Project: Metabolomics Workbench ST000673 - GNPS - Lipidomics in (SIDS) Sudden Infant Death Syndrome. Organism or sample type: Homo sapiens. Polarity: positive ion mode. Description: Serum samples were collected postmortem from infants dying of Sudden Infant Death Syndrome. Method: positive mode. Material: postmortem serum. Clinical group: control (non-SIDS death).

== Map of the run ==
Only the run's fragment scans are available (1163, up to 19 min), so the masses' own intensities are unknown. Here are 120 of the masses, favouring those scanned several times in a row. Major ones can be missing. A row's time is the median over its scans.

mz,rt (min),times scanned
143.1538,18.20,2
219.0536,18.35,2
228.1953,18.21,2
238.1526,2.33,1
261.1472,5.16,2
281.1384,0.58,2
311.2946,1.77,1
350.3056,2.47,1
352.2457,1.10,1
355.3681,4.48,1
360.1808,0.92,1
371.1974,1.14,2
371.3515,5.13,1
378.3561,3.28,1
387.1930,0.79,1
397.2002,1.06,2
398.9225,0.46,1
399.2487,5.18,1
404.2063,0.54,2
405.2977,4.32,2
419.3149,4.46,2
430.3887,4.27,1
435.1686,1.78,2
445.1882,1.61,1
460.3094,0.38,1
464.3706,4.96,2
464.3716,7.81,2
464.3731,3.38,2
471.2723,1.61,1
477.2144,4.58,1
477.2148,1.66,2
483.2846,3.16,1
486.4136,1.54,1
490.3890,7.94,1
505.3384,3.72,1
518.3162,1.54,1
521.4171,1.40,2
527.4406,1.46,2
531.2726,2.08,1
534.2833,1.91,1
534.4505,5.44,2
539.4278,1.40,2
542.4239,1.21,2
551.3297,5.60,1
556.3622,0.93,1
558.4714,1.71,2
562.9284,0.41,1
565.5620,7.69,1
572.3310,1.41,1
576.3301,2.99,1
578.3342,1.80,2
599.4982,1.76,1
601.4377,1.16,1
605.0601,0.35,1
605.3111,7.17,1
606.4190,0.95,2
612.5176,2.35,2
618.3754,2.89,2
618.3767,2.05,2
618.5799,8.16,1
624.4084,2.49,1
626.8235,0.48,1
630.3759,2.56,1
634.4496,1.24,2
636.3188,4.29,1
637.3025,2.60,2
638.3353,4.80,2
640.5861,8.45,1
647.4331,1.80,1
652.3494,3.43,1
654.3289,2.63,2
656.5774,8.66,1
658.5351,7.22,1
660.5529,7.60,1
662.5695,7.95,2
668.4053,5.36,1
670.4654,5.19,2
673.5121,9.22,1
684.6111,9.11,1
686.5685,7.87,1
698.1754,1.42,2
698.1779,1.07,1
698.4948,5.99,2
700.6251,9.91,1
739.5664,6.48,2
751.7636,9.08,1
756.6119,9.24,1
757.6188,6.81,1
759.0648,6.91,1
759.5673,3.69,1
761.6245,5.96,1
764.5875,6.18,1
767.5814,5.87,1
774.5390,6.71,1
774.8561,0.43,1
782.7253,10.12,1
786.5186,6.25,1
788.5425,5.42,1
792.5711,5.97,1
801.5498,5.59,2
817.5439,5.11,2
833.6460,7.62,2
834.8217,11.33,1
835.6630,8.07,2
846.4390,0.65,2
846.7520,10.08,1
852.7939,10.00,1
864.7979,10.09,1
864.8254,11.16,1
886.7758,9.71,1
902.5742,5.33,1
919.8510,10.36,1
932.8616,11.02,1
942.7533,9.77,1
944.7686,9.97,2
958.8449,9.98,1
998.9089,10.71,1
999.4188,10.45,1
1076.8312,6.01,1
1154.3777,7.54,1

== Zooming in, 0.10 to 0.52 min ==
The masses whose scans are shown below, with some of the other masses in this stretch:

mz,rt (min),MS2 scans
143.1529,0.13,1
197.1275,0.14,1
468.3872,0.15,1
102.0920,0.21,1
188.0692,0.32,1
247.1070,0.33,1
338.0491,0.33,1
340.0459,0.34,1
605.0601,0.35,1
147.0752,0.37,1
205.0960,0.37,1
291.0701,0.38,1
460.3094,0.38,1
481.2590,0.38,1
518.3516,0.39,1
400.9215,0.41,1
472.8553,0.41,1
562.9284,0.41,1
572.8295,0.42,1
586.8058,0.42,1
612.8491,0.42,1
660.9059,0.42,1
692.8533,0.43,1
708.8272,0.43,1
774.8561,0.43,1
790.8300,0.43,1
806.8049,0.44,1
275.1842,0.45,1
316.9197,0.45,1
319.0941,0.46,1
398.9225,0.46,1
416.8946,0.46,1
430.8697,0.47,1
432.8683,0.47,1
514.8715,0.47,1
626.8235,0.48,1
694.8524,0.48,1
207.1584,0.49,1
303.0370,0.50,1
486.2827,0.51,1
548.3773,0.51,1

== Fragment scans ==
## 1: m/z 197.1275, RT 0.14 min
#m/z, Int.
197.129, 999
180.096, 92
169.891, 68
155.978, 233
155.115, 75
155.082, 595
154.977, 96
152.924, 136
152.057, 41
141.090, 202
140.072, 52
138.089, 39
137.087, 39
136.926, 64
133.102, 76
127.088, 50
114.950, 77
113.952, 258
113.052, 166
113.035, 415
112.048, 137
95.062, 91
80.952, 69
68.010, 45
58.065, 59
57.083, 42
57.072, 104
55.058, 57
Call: C10H17N2O2+; most likely C10H16N2O2 as [M+H]+. No structure assigned.

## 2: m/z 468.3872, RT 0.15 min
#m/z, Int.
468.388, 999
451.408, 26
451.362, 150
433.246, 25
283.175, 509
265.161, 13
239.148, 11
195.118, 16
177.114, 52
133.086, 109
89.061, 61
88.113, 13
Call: [M+NH4]+ of C24H50O7; a weak lead is Hexaethylene glycol monododecyl ether, CCCCCCCCCCCCOCCOCCOCCOCCOCCOCCO or something close to it. Likely class: Organooxygen compounds.
Peaks: 283.175 C12H27O7+; 451.362 C24H51O7+; 468.388 precursor
Structure candidates for C24H50O7 [M+NH4]+, most likely first: 0.27 Hexaethylene glycol monododecyl ether, CCCCCCCCCCCCOCCOCCOCCOCCOCCOCCO; 0.04 CCCCCCCCCCC(C)OCCOCCOCCOCCOCCOCCO (in silico); 0.03 CCCCCCCC(CCCC)OCCOCCOCCOCCOCCOCCO; 0.66 something else

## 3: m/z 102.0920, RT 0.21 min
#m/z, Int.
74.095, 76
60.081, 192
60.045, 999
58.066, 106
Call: Precursor loses C2H2O to 60.081, C3H6 to 60.045. By mass alone: 74.095 C4H12N+, 60.081 C3H10N+, 60.045 C2H6NO+, 58.066 C3H8N+. Tentative formulas, best first: C5H12NO+ 0.28. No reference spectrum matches.

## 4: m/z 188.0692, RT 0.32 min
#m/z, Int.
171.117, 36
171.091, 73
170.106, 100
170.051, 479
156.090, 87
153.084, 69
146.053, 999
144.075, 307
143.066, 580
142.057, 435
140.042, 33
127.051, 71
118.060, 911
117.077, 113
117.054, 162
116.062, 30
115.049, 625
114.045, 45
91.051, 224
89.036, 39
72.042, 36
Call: Formula: undetermined. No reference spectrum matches.

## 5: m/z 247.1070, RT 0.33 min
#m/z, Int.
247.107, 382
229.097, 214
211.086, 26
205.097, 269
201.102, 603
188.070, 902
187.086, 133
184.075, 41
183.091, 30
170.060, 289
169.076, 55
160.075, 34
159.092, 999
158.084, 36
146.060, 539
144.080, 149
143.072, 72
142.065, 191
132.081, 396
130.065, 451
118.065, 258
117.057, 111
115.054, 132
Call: C13H14N2O3, seen as [M+H]+. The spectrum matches N-Acetyltryptophan, CC(O)=NC(Cc1c[nH]c2ccccc12)C(=O)O (MSI level 2). (Organic acids and derivatives > Carboxylic acids and derivatives).
Peaks: 115.054 C9H7+; 118.065 C8H8N+ (*c1c[nH]c2ccccc12); 130.065 C9H8N+ indolylmethyl (quinolinium); 132.081 C9H10N+ (*Cc1c[nH]c2ccccc12); 142.065 C10H8N+; 144.080 C10H10N+; 146.060 C9H8NO+; 159.092 C10H11N2+ tryptophan immonium; 160.075 C10H10NO+; 169.076 C11H9N2+; 170.060 C11H8NO+; 183.091 C12H11N2+; 184.075 C12H10NO+; 187.086 C11H11N2O+; 188.070 C11H10NO2+ (*C(Cc1c[nH]c2ccccc12)C(=O)O); 201.102 C12H13N2O+; 205.097 C11H13N2O2+; 211.086 C13H11N2O+; 229.097 C13H13N2O2+; 247.107 precursor

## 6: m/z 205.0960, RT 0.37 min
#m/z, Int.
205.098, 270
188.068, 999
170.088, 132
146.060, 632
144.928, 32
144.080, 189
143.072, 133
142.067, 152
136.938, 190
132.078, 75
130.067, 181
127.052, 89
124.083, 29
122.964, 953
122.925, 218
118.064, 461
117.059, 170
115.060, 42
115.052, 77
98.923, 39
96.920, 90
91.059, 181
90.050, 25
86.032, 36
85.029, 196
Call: C11H13N2O2+; most likely C11H12N2O2 as [M+H]+. No structure assigned.

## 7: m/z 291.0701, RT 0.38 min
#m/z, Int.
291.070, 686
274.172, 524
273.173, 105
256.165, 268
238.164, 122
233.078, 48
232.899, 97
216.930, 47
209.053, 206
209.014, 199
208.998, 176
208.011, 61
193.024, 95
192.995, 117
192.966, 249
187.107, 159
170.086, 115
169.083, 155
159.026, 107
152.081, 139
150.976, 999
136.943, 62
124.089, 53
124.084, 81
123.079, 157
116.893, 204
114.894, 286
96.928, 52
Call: Comes out with scan 5, and the two masses fit one molecule, C13H14N2O3, as [M+H]+ there and [M+2Na-H]+ here. Going by this scan only: Composition C10H12N4NaO5+; not identified further. This ion alone may not settle the call.

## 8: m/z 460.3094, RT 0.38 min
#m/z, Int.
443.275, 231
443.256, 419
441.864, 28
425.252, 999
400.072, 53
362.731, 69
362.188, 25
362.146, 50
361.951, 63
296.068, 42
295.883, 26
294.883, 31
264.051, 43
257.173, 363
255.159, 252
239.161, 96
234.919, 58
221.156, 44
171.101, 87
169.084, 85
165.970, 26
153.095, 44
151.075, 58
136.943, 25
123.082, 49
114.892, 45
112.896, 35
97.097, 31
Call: Best ion formula, uncertain: C20H46NO10+. This spectrum alone may not be enough to confirm it. Some main peaks are unassigned, so the spectrum may be mixed.

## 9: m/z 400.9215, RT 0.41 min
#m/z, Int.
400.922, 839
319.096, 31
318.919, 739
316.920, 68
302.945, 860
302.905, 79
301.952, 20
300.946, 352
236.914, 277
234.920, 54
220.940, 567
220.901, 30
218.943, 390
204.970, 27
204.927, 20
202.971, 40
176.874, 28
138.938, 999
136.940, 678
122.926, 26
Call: Likely inorganic or metal-containing ion.

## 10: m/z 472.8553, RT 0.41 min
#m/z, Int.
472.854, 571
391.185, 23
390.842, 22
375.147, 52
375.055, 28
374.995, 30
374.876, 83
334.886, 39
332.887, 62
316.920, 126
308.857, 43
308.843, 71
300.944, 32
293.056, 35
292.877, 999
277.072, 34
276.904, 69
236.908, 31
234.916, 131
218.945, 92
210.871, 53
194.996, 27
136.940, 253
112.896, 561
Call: Likely inorganic or metal-containing ion.

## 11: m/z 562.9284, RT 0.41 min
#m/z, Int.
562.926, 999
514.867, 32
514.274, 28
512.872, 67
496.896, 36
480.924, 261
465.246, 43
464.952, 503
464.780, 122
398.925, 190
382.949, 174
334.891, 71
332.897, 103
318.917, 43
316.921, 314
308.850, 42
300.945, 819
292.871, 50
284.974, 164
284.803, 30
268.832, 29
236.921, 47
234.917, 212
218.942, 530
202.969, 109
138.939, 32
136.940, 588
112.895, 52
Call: Likely inorganic or metal-containing ion.

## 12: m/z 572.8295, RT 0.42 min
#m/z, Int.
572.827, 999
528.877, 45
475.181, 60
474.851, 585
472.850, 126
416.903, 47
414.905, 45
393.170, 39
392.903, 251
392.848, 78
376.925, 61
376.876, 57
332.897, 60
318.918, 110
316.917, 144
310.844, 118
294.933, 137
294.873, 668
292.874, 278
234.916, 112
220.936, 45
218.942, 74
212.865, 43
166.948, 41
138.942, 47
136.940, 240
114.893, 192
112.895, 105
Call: Likely inorganic or metal-containing ion.

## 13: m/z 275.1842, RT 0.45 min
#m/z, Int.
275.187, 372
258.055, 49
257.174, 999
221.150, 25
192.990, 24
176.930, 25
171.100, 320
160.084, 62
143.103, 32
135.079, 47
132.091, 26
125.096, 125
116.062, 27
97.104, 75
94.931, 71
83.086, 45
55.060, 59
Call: Best ion formula, uncertain: C14H27O5+. This ion alone may not settle the call.
Peaks: 83.086 C6H11+; 125.096 C8H13O+; 257.174 C14H25O4+; 275.187 precursor

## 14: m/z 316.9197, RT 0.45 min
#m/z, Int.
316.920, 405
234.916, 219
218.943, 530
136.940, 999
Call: Likely salt cluster ion: C4H9O8PNaK2+.

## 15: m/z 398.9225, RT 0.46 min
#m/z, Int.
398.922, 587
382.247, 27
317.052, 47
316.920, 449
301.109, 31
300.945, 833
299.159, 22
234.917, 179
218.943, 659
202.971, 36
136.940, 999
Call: Likely inorganic or metal-containing ion.

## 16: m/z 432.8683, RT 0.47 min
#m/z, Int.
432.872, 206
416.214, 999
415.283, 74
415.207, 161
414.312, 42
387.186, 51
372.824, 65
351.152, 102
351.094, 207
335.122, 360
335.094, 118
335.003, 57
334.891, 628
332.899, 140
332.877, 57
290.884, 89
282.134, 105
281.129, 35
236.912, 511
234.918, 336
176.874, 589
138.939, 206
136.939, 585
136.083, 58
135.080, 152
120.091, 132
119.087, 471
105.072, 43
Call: Likely inorganic or metal-containing ion. A better scan would help confirm this.

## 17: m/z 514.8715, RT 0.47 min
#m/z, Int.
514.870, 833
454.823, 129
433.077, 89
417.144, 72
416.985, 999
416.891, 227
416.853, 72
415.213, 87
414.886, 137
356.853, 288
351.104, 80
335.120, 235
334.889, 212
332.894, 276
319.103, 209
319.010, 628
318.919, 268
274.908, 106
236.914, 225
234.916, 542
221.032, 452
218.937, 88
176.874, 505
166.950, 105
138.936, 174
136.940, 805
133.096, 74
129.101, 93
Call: Likely inorganic or metal-containing ion.

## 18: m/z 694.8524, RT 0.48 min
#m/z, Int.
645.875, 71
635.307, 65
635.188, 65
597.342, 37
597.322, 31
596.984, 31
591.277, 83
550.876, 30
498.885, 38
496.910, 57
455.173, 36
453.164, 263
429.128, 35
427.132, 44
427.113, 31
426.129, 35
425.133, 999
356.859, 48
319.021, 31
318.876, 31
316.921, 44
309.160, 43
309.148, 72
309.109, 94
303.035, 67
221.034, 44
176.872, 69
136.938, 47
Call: Likely inorganic or metal-containing ion. A better scan would help confirm this.

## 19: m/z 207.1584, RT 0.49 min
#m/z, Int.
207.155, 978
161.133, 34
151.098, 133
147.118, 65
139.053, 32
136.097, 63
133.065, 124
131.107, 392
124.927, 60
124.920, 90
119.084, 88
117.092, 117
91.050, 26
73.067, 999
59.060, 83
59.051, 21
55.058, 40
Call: By mass alone: 136.097 C5H14NO3+, 117.092 C6H13O2+, 59.060 C2H7N2+. Formula: undetermined. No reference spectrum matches.

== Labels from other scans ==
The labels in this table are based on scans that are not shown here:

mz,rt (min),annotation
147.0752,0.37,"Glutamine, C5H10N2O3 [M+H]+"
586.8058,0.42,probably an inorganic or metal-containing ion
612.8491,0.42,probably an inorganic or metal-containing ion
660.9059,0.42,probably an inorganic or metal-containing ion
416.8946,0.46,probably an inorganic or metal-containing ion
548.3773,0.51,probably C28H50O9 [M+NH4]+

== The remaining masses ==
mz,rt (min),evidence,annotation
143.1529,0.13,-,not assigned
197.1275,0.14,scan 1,probably C10H16N2O2 [M+H]+
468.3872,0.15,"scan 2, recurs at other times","tentatively Hexaethylene glycol monododecyl ether or an isomer, C24H50O7 [M+NH4]+, usually a lab contaminant (perhaps background, or a peak's tail)"
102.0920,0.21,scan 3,not assigned
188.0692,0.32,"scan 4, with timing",probably [M+H-NH3]+ of the molecule that gives 205.0960 (C11H12N2O2)
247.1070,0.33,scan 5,"putatively N-Acetyltryptophan, C13H14N2O3 [M+H]+"
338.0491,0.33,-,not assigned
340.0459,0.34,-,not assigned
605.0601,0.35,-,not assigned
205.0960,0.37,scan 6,probably C11H12N2O2 [M+H]+
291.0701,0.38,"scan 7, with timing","probably C10H12N4NaO5+, though it may just be [M+2Na-H]+ of the molecule that gives 247.1070 (putatively N-Acetyltryptophan)"
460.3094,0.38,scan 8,tentatively C20H46NO10+ (the spectrum may be mixed)
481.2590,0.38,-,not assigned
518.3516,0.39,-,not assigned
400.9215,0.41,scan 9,probably an inorganic or metal-containing ion
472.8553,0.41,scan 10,probably an inorganic or metal-containing ion
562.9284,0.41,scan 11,probably an inorganic or metal-containing ion
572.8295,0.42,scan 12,probably an inorganic or metal-containing ion
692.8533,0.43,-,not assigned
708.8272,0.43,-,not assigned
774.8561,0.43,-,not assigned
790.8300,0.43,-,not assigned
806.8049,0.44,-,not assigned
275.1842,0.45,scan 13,tentatively C14H27O5+
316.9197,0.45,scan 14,probably a salt cluster ion
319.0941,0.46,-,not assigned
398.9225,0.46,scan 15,probably an inorganic or metal-containing ion
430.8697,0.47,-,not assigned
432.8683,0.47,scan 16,probably an inorganic or metal-containing ion
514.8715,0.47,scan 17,probably an inorganic or metal-containing ion
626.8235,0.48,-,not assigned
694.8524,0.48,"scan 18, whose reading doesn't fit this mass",not assigned
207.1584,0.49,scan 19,not assigned
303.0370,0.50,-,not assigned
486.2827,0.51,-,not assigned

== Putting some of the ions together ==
- At 0.37 min, 2 masses probably come from one molecule, C11H12N2O2: 205.0960 [M+H]+ and 188.0692 [M+H-NH3]+.